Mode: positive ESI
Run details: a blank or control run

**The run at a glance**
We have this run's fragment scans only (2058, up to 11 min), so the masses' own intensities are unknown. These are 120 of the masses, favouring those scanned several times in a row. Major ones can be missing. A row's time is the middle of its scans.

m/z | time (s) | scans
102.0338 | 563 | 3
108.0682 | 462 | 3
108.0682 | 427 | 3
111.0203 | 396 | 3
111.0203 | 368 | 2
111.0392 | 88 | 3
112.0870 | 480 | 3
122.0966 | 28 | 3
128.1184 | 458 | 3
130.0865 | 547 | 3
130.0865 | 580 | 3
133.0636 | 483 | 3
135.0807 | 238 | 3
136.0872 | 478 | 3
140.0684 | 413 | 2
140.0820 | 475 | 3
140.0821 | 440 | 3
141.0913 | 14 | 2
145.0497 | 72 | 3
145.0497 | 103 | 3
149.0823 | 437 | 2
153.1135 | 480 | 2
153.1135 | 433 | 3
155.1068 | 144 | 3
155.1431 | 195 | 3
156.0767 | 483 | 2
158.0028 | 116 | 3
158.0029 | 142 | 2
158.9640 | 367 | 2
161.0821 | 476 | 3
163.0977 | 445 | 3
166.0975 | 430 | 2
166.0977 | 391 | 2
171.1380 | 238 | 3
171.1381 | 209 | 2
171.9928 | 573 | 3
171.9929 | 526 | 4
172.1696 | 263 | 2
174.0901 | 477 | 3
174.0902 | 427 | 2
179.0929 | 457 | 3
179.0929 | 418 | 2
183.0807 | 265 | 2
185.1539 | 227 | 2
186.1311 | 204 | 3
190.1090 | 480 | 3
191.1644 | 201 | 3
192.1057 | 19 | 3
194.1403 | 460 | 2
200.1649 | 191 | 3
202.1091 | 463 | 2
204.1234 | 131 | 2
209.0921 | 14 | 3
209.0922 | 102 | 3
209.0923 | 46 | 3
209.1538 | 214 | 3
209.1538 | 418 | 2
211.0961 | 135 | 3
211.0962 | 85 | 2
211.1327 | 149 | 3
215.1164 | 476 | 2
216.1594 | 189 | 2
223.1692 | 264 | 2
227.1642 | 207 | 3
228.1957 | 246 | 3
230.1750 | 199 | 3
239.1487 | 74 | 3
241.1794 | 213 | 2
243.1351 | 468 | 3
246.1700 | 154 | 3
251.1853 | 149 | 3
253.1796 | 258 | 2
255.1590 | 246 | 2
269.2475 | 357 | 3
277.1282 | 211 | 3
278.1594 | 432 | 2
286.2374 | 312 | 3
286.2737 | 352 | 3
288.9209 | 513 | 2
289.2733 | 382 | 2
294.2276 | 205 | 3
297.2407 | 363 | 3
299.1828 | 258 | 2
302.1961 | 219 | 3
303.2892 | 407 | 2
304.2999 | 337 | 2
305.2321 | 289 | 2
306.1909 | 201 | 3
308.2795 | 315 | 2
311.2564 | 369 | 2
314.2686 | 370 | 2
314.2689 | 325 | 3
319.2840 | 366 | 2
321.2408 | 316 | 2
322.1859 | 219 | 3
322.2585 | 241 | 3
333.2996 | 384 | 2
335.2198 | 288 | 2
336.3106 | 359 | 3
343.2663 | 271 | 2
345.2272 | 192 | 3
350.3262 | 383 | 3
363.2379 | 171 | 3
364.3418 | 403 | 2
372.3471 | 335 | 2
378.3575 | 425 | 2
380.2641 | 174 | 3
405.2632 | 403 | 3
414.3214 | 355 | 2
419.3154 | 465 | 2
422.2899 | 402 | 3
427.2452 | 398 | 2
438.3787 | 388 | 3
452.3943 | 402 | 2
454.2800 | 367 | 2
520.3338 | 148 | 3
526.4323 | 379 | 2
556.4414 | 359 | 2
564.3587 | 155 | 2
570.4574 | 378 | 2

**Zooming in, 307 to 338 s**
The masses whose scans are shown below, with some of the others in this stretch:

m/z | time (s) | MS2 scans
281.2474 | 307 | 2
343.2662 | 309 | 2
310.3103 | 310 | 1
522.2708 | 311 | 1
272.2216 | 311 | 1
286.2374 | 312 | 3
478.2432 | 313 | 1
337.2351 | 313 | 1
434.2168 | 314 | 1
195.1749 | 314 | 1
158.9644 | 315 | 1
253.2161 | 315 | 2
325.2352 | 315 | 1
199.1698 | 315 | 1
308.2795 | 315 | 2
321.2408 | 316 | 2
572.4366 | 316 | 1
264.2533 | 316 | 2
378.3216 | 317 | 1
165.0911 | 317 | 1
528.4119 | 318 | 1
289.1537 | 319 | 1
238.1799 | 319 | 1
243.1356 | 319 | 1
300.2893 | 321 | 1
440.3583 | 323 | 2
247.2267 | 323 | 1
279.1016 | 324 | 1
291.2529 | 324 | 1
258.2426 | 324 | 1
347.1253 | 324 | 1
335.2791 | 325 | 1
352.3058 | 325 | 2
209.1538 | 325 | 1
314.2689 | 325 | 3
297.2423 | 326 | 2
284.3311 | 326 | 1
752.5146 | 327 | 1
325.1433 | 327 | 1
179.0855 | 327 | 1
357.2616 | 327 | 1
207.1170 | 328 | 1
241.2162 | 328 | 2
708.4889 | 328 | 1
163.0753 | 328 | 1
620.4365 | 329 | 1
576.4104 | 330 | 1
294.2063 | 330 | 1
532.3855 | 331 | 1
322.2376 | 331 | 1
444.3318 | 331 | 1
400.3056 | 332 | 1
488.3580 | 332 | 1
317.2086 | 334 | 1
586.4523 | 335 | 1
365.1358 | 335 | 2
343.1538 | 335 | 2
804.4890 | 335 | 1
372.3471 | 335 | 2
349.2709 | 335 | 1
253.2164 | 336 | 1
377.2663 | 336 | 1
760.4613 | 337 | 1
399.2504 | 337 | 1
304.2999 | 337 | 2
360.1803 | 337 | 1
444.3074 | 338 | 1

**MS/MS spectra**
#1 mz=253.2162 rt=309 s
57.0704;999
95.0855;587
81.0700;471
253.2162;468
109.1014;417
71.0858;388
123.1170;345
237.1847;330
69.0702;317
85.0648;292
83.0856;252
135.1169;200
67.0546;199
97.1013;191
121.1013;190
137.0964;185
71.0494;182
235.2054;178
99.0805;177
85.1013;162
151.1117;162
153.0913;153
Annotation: Ion formula C16H29O2+; adduct and structure open. Confidence 1.00.
Assigned peaks:
253.2162: C16H29O2+ precursor
237.1847: C15H25O2+ loss of CH4
235.2054: C16H27O+ loss of H2O
153.0913: C9H13O2+
151.1117: C10H15O+
137.0964: C9H13O+
135.1169: C10H15+
123.1170: C9H15+
121.1013: C9H13+
109.1014: C8H13+
99.0805: C6H11O+
97.1013: C7H13+
95.0855: C7H11+
85.1013: C6H13+
85.0648: C5H9O+
83.0856: C6H11+
81.0700: C6H9+
71.0858: C5H11+
71.0494: C4H7O+
69.0702: C5H9+
67.0546: C5H7+
57.0704: C4H9+

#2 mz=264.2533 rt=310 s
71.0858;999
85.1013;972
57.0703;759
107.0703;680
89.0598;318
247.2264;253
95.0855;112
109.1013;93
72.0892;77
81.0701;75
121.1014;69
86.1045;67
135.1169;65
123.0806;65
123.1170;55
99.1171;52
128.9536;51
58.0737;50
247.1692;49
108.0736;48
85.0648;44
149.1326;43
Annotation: Likely formula C14H30O3 ([M+NH4]+, ion C14H34NO3+). Confidence 0.96.
Assigned peaks:
247.2264: C14H31O3+ loss of NH3
135.1169: C10H15+
123.1170: C9H15+
121.1014: C9H13+
109.1013: C8H13+
107.0703: C4H11O3+
99.1171: C7H15+
95.0855: C7H11+
85.1013: C6H13+
85.0648: C5H9O+
81.0701: C6H9+
71.0858: C5H11+
57.0703: C4H9+
Possible structures for C14H30O3 [M+NH4]+ (probability):
24% 2-(2-decoxyethoxy)ethanol, CCCCCCCCCCOCCOCCO
8% 2-[2-(8-methylnonoxy)ethoxy]ethanol, CC(C)CCCCCCCOCCOCCO
4% 2-[2-(7-methylnonoxy)ethoxy]ethanol, CCC(C)CCCCCCOCCOCCO
64% none of these

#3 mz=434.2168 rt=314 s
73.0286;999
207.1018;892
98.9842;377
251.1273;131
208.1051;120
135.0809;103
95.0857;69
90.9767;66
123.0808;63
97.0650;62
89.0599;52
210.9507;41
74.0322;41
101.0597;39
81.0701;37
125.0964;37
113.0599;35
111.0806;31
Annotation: Best ion formula, uncertain: C23H32NO7+. Confidence 0.63.
Assigned peaks:
251.1273: C14H19O4+
207.1018: C12H15O3+
135.0809: C9H11O+
97.0650: C6H9O+
95.0857: C7H11+
89.0599: C4H9O2+
73.0286: C3H5O2+

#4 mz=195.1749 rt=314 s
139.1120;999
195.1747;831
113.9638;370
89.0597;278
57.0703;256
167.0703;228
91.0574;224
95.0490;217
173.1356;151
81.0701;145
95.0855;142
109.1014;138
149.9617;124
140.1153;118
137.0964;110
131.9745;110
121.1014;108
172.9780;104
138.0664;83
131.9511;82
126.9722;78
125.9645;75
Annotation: Likely formula C13H22O ([M+H]+, ion C13H23O+). Confidence 0.89.
Assigned peaks:
195.1747: C13H23O+ precursor
139.1120: C9H15O+ loss of C4H8
137.0964: C9H13O+ loss of C4H10
121.1014: C9H13+ loss of C4H10O
109.1014: C8H13+ loss of C5H10O
95.0855: C7H11+
95.0490: C6H7O+
81.0701: C6H9+
57.0703: C4H9+

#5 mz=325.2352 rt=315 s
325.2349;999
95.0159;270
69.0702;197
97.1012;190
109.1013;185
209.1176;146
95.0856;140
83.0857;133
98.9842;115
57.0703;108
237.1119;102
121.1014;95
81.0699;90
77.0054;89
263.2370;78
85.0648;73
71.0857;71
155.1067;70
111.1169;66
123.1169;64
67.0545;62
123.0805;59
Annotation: Fragments with one fitting formula: 123.1169 C9H15+, 121.1014 C9H13+, 111.1169 C8H15+, 109.1013 C8H13+, 97.1012 C7H13+, 95.0856 C7H11+, 85.0648 C5H9O+, 83.0857 C6H11+, 81.0699 C6H9+, 71.0857 C5H11+, 69.0702 C5H9+, 67.0545 C5H7+, 57.0703 C4H9+.

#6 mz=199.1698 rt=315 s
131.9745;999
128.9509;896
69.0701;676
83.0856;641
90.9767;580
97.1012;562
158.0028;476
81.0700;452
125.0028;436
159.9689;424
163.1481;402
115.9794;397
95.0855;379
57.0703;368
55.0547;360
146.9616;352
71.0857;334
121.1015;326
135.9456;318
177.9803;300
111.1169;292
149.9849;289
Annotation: Likely formula C12H22O2 ([M+H]+, ion C12H23O2+). Some main peaks are unassigned, so the spectrum may be mixed.

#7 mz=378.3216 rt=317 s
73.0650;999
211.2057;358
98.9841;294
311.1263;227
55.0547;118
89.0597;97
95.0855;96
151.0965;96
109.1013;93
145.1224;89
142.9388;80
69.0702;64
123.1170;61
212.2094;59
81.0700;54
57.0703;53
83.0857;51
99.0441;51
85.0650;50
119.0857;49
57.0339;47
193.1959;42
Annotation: Likely formula C20H40O5 ([M+NH4]+, ion C20H44NO5+). Confidence 0.86.
Assigned peaks:
193.1959: C14H25+
151.0965: C6H15O4+
145.1224: C8H17O2+
123.1170: C9H15+
119.0857: C9H11+
109.1013: C8H13+
99.0441: C5H7O2+
95.0855: C7H11+
85.0650: C5H9O+
83.0857: C6H11+
81.0700: C6H9+
73.0650: C4H9O+
69.0702: C5H9+
57.0703: C4H9+
57.0339: C3H5O+
55.0547: C4H7+

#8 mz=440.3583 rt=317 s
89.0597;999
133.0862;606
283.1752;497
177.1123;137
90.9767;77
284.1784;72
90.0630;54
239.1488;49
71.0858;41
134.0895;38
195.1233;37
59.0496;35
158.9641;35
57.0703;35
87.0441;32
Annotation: Likely formula C22H46O7 ([M+NH4]+, ion C22H50NO7+). Confidence 0.95. Class: Organooxygen compounds.
Assigned peaks:
283.1752: C12H27O7+
239.1488: C10H23O6+
177.1123: C8H17O4+
133.0862: C6H13O3+
89.0597: C4H9O2+
71.0858: C5H11+
Possible structures for C22H46O7 [M+NH4]+ (probability):
42% CCCCCCCCCCOCCOCCOCCOCCOCCOCCO
5% CCCCCCCCC(C)OCCOCCOCCOCCOCCOCCO (in silico)
5% CCCCCC(CCC)COCCOCCOCCOCCOCCOCCO
48% none of these

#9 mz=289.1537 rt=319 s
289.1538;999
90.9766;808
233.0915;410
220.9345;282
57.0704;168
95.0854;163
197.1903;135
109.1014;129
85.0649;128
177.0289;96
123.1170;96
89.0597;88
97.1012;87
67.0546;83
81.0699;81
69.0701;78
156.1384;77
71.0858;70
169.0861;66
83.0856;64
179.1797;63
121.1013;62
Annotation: Losses from the precursor: C4H8 to 233.0915. Fragments with one fitting formula: 156.1384 C9H18NO+, 123.1170 C9H15+, 121.1013 C9H13+, 109.1014 C8H13+, 97.1012 C7H13+, 95.0854 C7H11+, 89.0597 C4H9O2+, 85.0649 C5H9O+, 83.0856 C6H11+, 81.0699 C6H9+, 71.0858 C5H11+, 69.0701 C5H9+, 67.0546 C5H7+, 57.0704 C4H9+.

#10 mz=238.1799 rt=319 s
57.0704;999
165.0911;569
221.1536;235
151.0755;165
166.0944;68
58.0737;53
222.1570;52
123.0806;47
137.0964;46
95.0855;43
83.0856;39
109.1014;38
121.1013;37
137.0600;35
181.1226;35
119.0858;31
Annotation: Tentatively 2,6-Di-tert-butyl-1,4-benzoquinone, CC(C)(C)C1=CC(=O)C=C(C(C)(C)C)C1=O (C14H20O2, [M+NH4]+). Confidence 0.61.
Assigned peaks:
221.1536: C14H21O2+ loss of NH3
165.0911: C10H13O2+ loss of C4H11N
151.0755: C9H11O2+ loss of C5H13N
137.0964: C9H13O+
95.0855: C7H11+
57.0704: C4H9+
Possible structures for C14H20O2 [M+NH4]+ (probability):
61% 2,6-Di-tert-butyl-1,4-benzoquinone, CC(C)(C)C1=CC(=O)C=C(C(C)(C)C)C1=O
12% CC(C)(C)C1=CC(=O)C(C(C)(C)C)=CC1=O
27% none of these

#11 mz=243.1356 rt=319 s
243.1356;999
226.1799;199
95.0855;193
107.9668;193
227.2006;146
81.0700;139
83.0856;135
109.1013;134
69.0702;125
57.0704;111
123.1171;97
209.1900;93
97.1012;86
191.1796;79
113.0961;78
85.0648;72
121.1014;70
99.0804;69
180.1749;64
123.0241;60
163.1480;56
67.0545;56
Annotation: Elutes with scan 10, and the two masses fit one molecule, C14H20O2, as [M+NH4]+ there and [M+Na]+ here. That would make the ion C14H20NaO2+.
Assigned peaks:
243.1356: C14H20NaO2+ precursor
163.1480: C12H19+ loss of C2HNaO2
123.1171: C9H15+
121.1014: C9H13+
113.0961: C7H13O+
109.1013: C8H13+
99.0804: C6H11O+
97.1012: C7H13+
95.0855: C7H11+
85.0648: C5H9O+
83.0856: C6H11+
81.0700: C6H9+
69.0702: C5H9+
67.0545: C5H7+
57.0704: C4H9+

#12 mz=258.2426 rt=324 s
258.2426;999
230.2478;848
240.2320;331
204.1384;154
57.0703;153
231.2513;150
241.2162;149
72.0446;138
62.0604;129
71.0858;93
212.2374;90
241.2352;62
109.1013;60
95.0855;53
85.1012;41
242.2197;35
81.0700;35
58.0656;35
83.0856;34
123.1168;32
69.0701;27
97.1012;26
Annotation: Likely formula C15H31NO2 ([M+H]+, ion C15H32NO2+). Confidence 0.90.
Assigned peaks:
258.2426: C15H32NO2+ precursor
241.2162: C15H29O2+ loss of NH3
240.2320: C15H30NO+ loss of H2O
230.2478: C14H32NO+ loss of CO
212.2374: C14H30N+ loss of CH2O2
109.1013: C8H13+
95.0855: C7H11+
85.1012: C6H13+
81.0700: C6H9+
72.0446: C3H6NO+
71.0858: C5H11+
62.0604: C2H8NO+
58.0656: C3H8N+
57.0703: C4H9+
Possible structures for C15H31NO2 [M+H]+ (probability):
20% CCCCCCCCCCCCN(C=O)CCO (in silico)
80% none of these

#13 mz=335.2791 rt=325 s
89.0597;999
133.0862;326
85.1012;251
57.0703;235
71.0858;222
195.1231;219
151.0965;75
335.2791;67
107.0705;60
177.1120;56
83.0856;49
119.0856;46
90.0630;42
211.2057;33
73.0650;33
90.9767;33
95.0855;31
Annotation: Tentatively 2-[2-[2-(2-decoxyethoxy)ethoxy]ethoxy]ethanol, CCCCCCCCCCOCCOCCOCCOCCO or a related isomer (C18H38O5, [M+H]+). Confidence 0.68. Class: Organooxygen compounds.
Assigned peaks:
335.2791: C18H39O5+ precursor
195.1231: C8H19O5+
151.0965: C6H15O4+
119.0856: C9H11+
107.0705: C4H11O3+
85.1012: C6H13+
83.0856: C6H11+
71.0858: C5H11+
57.0703: C4H9+

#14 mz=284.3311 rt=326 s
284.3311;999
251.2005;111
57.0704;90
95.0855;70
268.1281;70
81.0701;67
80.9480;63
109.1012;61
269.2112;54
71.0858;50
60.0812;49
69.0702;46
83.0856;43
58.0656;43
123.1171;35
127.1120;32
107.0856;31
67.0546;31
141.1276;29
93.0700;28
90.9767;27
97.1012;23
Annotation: Best ion formula, uncertain: C19H42N+. This spectrum alone may not be enough to confirm it.

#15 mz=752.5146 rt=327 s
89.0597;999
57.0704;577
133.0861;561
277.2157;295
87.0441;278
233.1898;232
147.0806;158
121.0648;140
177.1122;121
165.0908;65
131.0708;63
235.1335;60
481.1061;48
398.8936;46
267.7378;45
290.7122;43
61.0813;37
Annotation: Likely CC(C)(C)CC(C)(C)c1ccc(OCCOCCOCCOCCOCCOCCOCCOCCOCCOCCOCCOCCO)cc1 (C38H70O13, [M+NH4]+). Confidence 0.75. Class: Benzene and substituted derivatives.
Assigned peaks:
277.2157: C18H29O2+ from *CCOCCOc1ccc(C(C)(C)CC(C)(C)C)cc1
235.1335: C14H19O3+
233.1898: C16H25O+ from *CCOc1ccc(C(C)(C)CC(C)(C)C)cc1
177.1122: C8H17O4+ from *CCOCCOCCOCCO
165.0908: C10H13O2+
147.0806: C10H11O+
133.0861: C6H13O3+ from *CCOCCOCCO
131.0708: C6H11O3+
121.0648: C8H9O+
89.0597: C4H9O2+ from *CCOCCO
87.0441: C4H7O2+
57.0704: C4H9+ from *C(C)(C)C
Possible structures for C38H70O13 [M+NH4]+ (probability):
75% CC(C)(C)CC(C)(C)c1ccc(OCCOCCOCCOCCOCCOCCOCCOCCOCCOCCOCCOCCO)cc1
4% CCCCCCCCc1ccc(OCCOCCOCCOCCOCCOCCOCCOCCOCCOCCOCCOCCO)cc1
21% none of these

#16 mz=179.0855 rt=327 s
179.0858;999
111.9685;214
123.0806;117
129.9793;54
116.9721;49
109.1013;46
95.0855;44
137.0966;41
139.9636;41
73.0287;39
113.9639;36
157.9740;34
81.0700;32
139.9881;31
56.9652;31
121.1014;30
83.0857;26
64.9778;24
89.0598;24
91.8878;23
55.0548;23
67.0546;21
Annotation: Ion formula C14H11+; adduct and structure open. Possibly formed in the source.

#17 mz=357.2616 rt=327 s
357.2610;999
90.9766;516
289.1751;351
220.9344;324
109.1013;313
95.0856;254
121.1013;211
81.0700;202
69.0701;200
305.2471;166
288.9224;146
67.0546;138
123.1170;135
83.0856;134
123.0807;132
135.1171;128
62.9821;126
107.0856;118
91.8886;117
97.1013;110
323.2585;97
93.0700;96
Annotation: Appears at about the same time as scan 13, and together they fit one molecule, C18H38O5, as [M+H]+ there and [M+Na]+ here. The ion is then C18H38NaO5+.
Assigned peaks:
357.2610: C18H38NaO5+ precursor
135.1171: C10H15+
123.1170: C9H15+
121.1013: C9H13+
109.1013: C8H13+
107.0856: C8H11+
97.1013: C7H13+
95.0856: C7H11+
93.0700: C7H9+
83.0856: C6H11+
81.0700: C6H9+
69.0701: C5H9+
67.0546: C5H7+

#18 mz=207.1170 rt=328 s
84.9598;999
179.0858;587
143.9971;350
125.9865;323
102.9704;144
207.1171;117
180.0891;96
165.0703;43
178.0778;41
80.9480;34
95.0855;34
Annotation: Ion formula C16H15+; adduct and structure open. Possibly formed in the source. Some main peaks are unassigned, so the spectrum may be mixed.

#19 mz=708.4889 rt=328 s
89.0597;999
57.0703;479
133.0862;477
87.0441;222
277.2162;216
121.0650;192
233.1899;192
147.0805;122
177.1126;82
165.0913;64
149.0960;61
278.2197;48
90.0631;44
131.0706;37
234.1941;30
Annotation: Likely Octoxynol-11, CC(C)(C)CC(C)(C)c1ccc(OCCOCCOCCOCCOCCOCCOCCOCCOCCOCCOCCO)cc1 (C36H66O12, [M+NH4]+). Confidence 0.76. Class: Benzene and substituted derivatives.
Assigned peaks:
277.2162: C18H29O2+ from *CCOCCOc1ccc(C(C)(C)CC(C)(C)C)cc1
233.1899: C16H25O+ from *CCOc1ccc(C(C)(C)CC(C)(C)C)cc1
177.1126: C8H17O4+ from *CCOCCOCCOCCO
165.0913: C10H13O2+
149.0960: C10H13O+
147.0805: C10H11O+
133.0862: C6H13O3+ from *CCOCCOCCO
121.0650: C8H9O+
89.0597: C4H9O2+ from *CCOCCO
87.0441: C4H7O2+
57.0703: C4H9+ from *C(C)(C)C
Possible structures for C36H66O12 [M+NH4]+ (probability):
76% Octoxynol-11, CC(C)(C)CC(C)(C)c1ccc(OCCOCCOCCOCCOCCOCCOCCOCCOCCOCCOCCO)cc1
3% CCCCCCCCc1ccc(OCCOCCOCCOCCOCCOCCOCCOCCOCCOCCOCCO)cc1
21% none of these

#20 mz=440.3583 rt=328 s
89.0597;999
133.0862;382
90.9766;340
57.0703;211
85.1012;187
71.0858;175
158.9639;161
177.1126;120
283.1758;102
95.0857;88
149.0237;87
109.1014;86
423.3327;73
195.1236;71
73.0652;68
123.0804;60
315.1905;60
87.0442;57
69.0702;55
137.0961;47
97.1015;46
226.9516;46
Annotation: Tentatively CCCCCCCCCCOCCOCCOCCOCCOCCOCCO or a related isomer (C22H46O7, [M+NH4]+). Confidence 0.61. Class: Organooxygen compounds.
Assigned peaks:
423.3327: C22H47O7+ loss of NH3
283.1758: C12H27O7+
195.1236: C8H19O5+
177.1126: C8H17O4+
137.0961: C9H13O+
133.0862: C6H13O3+
109.1014: C8H13+
97.1015: C7H13+
95.0857: C7H11+
89.0597: C4H9O2+
87.0442: C4H7O2+
85.1012: C6H13+
73.0652: C4H9O+
71.0858: C5H11+
69.0702: C5H9+
57.0703: C4H9+

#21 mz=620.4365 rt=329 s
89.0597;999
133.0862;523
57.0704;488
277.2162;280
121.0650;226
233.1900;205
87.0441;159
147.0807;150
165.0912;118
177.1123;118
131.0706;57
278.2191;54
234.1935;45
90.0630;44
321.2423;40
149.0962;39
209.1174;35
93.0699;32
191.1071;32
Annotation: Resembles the [M+NH4]+ spectrum of Nonoxynol-9 (CCCCCCCCCc1ccc(OCCOCCOCCOCCOCCOCCOCCOCCOCCO)cc1, m/z 634.4525); the precursor differs by -CH2. Ion C32H62NO10+, neutral C32H58O10. Suggests one CH2 fewer (demethylated form or lower homolog). The formula is firmer than the structure.
Assigned peaks:
321.2423: C20H33O3+
277.2162: C18H29O2+
233.1900: C16H25O+
209.1174: C12H17O3+
191.1071: C12H15O2+
177.1123: C8H17O4+
165.0912: C10H13O2+
149.0962: C10H13O+
147.0807: C10H11O+
133.0862: C6H13O3+
131.0706: C6H11O3+
121.0650: C8H9O+
93.0699: C7H9+
89.0597: C4H9O2+
87.0441: C4H7O2+
57.0704: C4H9+

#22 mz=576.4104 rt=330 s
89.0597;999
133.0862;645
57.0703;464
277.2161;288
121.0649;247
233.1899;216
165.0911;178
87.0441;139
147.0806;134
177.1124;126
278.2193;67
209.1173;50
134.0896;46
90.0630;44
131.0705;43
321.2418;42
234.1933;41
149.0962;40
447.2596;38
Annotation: Tentatively Anapoe-X-114, CC(C)(C)CC(C)(C)c1ccc(OCCOCCOCCOCCOCCOCCOCCOCCO)cc1 (C30H54O9, [M+NH4]+). Confidence 0.53.
Assigned peaks:
277.2161: C18H29O2+
233.1899: C16H25O+
209.1173: C12H17O3+
177.1124: C8H17O4+
165.0911: C10H13O2+
147.0806: C10H11O+
133.0862: C6H13O3+
131.0705: C6H11O3+
121.0649: C8H9O+
89.0597: C4H9O2+
87.0441: C4H7O2+
57.0703: C4H9+
Possible structures for C30H54O9 [M+NH4]+ (probability):
53% Anapoe-X-114, CC(C)(C)CC(C)(C)c1ccc(OCCOCCOCCOCCOCCOCCOCCOCCO)cc1
11% CCCCCCCCc1ccc(OCCOCCOCCOCCOCCOCCOCCOCCO)cc1
36% none of these

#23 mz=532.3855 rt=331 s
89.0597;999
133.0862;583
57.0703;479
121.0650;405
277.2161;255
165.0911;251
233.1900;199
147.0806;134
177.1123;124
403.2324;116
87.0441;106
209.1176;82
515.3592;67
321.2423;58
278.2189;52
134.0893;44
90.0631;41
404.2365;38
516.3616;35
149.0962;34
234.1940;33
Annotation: Likely CC(C)(C)CC(C)(C)c1ccc(OCCOCCOCCOCCOCCOCCOCCO)cc1 (C28H50O8, [M+NH4]+). Confidence 0.77. Class: Benzene and substituted derivatives.
Assigned peaks:
515.3592: C28H51O8+ loss of NH3
403.2324: C20H35O8+ from *c1ccc(OCCOCCOCCOCCOCCOCCOCCO)cc1
277.2161: C18H29O2+ from *CCOCCOc1ccc(C(C)(C)CC(C)(C)C)cc1
233.1900: C16H25O+ from *CCOc1ccc(C(C)(C)CC(C)(C)C)cc1
209.1176: C12H17O3+
165.0911: C10H13O2+
147.0806: C10H11O+
121.0650: C8H9O+
87.0441: C4H7O2+
57.0703: C4H9+ from *C(C)(C)C
Possible structures for C28H50O8 [M+NH4]+ (probability):
77% CC(C)(C)CC(C)(C)c1ccc(OCCOCCOCCOCCOCCOCCOCCO)cc1
23% none of these

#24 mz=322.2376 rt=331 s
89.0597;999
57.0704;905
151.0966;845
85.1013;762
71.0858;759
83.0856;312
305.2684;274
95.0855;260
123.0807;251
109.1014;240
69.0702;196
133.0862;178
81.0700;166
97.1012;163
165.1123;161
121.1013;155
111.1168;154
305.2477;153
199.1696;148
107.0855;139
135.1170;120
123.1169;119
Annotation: Likely formula C19H28O3 ([M+NH4]+, ion C19H32NO3+). Confidence 0.87.
Assigned peaks:
199.1696: C12H23O2+
135.1170: C10H15+
123.1169: C9H15+
121.1013: C9H13+
111.1168: C8H15+
109.1014: C8H13+
107.0855: C8H11+
97.1012: C7H13+
95.0855: C7H11+
85.1013: C6H13+
83.0856: C6H11+
81.0700: C6H9+
71.0858: C5H11+
69.0702: C5H9+
57.0704: C4H9+

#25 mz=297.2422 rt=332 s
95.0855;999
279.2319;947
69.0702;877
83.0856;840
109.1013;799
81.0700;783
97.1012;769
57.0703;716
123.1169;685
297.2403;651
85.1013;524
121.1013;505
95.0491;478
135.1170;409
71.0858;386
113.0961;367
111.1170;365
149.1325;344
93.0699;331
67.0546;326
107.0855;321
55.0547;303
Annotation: Level 3: C18H32O3 | [M+H]+ | FA 18:2;O or isomer. Compound class: fatty acid.
Assigned peaks:
297.2403: C18H33O3+ precursor
279.2319: C18H31O2+ loss of H2O
149.1325: C11H17+
135.1170: C10H15+
123.1169: C9H15+
121.1013: C9H13+
111.1170: C8H15+
109.1013: C8H13+
107.0855: C8H11+
97.1012: C7H13+
95.0855: C7H11+
93.0699: C7H9+
85.1013: C6H13+
83.0856: C6H11+
81.0700: C6H9+
71.0858: C5H11+
69.0702: C5H9+
67.0546: C5H7+
57.0703: C4H9+
55.0547: C4H7+

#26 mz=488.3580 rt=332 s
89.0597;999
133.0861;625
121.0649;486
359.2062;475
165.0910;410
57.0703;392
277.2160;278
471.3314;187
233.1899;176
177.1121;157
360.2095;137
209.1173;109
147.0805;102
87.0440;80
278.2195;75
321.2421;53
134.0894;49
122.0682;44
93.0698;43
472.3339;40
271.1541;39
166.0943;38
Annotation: Ion formula C26H50NO7+; adduct and structure open. Confidence 1.00. Class: Benzene and substituted derivatives.
Assigned peaks:
471.3314: C26H47O7+ loss of NH3
359.2062: C18H31O7+
233.1899: C16H25O+
209.1173: C12H17O3+
165.0910: C10H13O2+
147.0805: C10H11O+
121.0649: C8H9O+
93.0698: C7H9+
87.0440: C4H7O2+
57.0703: C4H9+

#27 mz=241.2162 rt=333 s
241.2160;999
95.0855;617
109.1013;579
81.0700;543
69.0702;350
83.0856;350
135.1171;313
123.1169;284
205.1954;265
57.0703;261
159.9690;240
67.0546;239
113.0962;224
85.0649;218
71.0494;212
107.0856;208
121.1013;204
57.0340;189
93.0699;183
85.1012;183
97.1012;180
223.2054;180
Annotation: Comes out with scan 12, and the two masses fit one molecule, C15H31NO2, as [M+H]+ there and [M+H-NH3]+ here. That would make the ion C15H29O2+.
Assigned peaks:
241.2160: C15H29O2+ precursor
223.2054: C15H27O+ loss of H2O
205.1954: C15H25+ loss of 2 H2O
123.1169: C9H15+
121.1013: C9H13+
113.0962: C7H13O+
109.1013: C8H13+
107.0856: C8H11+
97.1012: C7H13+
95.0855: C7H11+
93.0699: C7H9+
85.1012: C6H13+
85.0649: C5H9O+
83.0856: C6H11+
81.0700: C6H9+
71.0494: C4H7O+
69.0702: C5H9+
67.0546: C5H7+
57.0703: C4H9+
57.0340: C3H5O+

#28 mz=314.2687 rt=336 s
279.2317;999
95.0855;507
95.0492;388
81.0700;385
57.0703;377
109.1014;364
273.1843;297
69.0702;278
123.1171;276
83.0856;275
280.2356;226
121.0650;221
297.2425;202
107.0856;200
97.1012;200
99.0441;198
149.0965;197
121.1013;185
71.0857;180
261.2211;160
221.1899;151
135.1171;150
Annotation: Appears at about the same time as scan 25, and together they fit one molecule, C18H32O3, as [M+H]+ there and [M+NH4]+ here. The ion is then C18H36NO3+.
Assigned peaks:
297.2425: C18H33O3+ loss of NH3
279.2317: C18H31O2+ loss of H2O + NH3
261.2211: C18H29O+ loss of 2 H2O + NH3
221.1899: C15H25O+
149.0965: C10H13O+
135.1171: C10H15+
123.1171: C9H15+
121.1013: C9H13+
121.0650: C8H9O+
109.1014: C8H13+
107.0856: C8H11+
99.0441: C5H7O2+
97.1012: C7H13+
95.0855: C7H11+
95.0492: C6H7O+
83.0856: C6H11+
81.0700: C6H9+
71.0857: C5H11+
69.0702: C5H9+
57.0703: C4H9+

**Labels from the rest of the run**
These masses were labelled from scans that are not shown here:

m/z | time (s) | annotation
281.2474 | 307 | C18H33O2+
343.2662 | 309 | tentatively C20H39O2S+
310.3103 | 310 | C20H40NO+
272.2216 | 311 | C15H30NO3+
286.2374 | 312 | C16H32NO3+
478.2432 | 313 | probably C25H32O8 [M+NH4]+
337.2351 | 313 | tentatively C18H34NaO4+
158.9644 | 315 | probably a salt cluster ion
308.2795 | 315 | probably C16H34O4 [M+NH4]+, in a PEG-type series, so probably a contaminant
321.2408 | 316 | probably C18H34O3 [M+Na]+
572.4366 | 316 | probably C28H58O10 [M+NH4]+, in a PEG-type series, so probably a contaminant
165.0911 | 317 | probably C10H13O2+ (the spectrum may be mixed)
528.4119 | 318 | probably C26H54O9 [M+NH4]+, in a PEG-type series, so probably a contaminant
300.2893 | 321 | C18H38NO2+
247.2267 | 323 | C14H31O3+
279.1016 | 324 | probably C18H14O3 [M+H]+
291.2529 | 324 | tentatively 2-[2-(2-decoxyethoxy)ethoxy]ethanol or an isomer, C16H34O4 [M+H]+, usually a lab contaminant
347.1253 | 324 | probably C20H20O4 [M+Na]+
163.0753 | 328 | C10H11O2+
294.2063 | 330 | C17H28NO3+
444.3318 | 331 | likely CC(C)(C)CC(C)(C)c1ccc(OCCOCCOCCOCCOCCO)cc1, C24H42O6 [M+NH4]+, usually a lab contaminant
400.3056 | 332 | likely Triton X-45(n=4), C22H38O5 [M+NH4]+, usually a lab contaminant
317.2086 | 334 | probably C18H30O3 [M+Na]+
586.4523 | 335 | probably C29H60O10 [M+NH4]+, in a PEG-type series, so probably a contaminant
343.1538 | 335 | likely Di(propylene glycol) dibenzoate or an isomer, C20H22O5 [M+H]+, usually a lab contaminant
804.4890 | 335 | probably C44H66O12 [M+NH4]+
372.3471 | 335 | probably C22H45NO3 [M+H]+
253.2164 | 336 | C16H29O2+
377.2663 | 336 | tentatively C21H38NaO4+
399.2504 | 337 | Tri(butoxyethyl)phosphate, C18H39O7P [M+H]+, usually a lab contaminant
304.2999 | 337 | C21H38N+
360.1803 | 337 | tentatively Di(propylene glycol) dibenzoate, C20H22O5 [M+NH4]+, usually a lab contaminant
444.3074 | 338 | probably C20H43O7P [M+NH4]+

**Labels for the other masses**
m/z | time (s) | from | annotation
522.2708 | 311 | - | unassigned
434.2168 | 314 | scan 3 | tentatively C23H32NO7+
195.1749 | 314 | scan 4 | probably C13H22O [M+H]+
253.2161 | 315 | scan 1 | C16H29O2+
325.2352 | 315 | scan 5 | unassigned
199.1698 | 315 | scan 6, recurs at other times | probably C12H22O2 [M+H]+ (the spectrum may be mixed) (perhaps background, or a peak's tail)
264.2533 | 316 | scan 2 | probably C14H30O3 [M+NH4]+, in a PEG-type series, so probably a contaminant
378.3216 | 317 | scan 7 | probably C20H40O5 [M+NH4]+
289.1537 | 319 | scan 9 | unassigned
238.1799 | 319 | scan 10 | tentatively 2,6-Di-tert-butyl-1,4-benzoquinone, C14H20O2 [M+NH4]+, usually a lab contaminant
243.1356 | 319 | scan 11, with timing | probably [M+Na]+ of the molecule that gives 238.1799 (tentatively 2,6-Di-tert-butyl-1,4-benzoquinone), usually a lab contaminant
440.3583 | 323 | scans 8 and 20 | tentatively CCCCCCCCCCOCCOCCOCCOCCOCCOCCO or an isomer, C22H46O7 [M+NH4]+, usually a lab contaminant
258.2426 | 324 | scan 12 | probably C15H31NO2 [M+H]+
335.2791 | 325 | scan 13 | tentatively 2-[2-[2-(2-decoxyethoxy)ethoxy]ethoxy]ethanol or an isomer, C18H38O5 [M+H]+, usually a lab contaminant
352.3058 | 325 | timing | probably [M+NH4]+ of the molecule that gives 335.2791 (C18H38O5), usually a lab contaminant
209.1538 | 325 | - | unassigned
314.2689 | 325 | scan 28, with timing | probably [M+NH4]+ of the molecule that gives 297.2423 (tentatively FA 18:2;O or an isomer)
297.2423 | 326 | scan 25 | tentatively FA 18:2;O or an isomer, C18H32O3 [M+H]+
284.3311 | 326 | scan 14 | tentatively C19H42N+
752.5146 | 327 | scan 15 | likely CC(C)(C)CC(C)(C)c1ccc(OCCOCCOCCOCCOCCOCCOCCOCCOCCOCCOCCOCCO)cc1, C38H70O13 [M+NH4]+, usually a lab contaminant
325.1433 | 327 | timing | probably [M+H]+ of the molecule that gives 347.1253 (C20H20O4)
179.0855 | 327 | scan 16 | probably C14H11+
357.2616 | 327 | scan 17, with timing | probably [M+Na]+ of the molecule that gives 335.2791 (C18H38O5), usually a lab contaminant
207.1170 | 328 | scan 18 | probably C16H15+ (the spectrum may be mixed)
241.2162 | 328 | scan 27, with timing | probably [M+H-NH3]+ of the molecule that gives 258.2426 (C15H31NO2)
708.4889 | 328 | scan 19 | likely Octoxynol-11, C36H66O12 [M+NH4]+, usually a lab contaminant
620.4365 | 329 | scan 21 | probably C32H58O10 [M+NH4]+, in a PEG-type series, so probably a contaminant
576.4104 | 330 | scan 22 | tentatively Anapoe-X-114, C30H54O9 [M+NH4]+, usually a lab contaminant
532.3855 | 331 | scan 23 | likely CC(C)(C)CC(C)(C)c1ccc(OCCOCCOCCOCCOCCOCCOCCO)cc1, C28H50O8 [M+NH4]+, usually a lab contaminant
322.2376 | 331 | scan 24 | probably C19H28O3 [M+NH4]+
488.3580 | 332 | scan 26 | C26H50NO7+, in a PEG-type series, so probably a contaminant
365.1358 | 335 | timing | probably [M+Na]+ of the molecule that gives 343.1538 (likely Di(propylene glycol) dibenzoate or an isomer), usually a lab contaminant
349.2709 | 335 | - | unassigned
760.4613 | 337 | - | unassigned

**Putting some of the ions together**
- At 319 s, 2 masses probably come from one molecule, tentatively 2,6-Di-tert-butyl-1,4-benzoquinone (C14H20O2), usually a lab contaminant: 238.1799 [M+NH4]+ and 243.1356 [M+Na]+.
- At 324 s, 2 masses probably come from one molecule, C15H31NO2: 258.2426 [M+H]+ and 241.2162 [M+H-NH3]+.
- At 324 s, 2 masses probably come from one molecule, C20H20O4: 347.1253 [M+Na]+ and 325.1433 [M+H]+.
- At 325 s, 3 masses probably come from one molecule, tentatively 2-[2-[2-(2-decoxyethoxy)ethoxy]ethoxy]ethanol or an isomer (C18H38O5), usually a lab contaminant: 335.2791 [M+H]+, 357.2616 [M+Na]+ and 352.3058 [M+NH4]+.
- At 326 s, 2 masses probably come from one molecule, tentatively FA 18:2;O or an isomer (C18H32O3): 297.2423 [M+H]+ and 314.2689 [M+NH4]+.
- At 335 s, 2 masses probably come from one molecule, likely Di(propylene glycol) dibenzoate or an isomer (C20H22O5), usually a lab contaminant: 343.1538 [M+H]+ and 365.1358 [M+Na]+.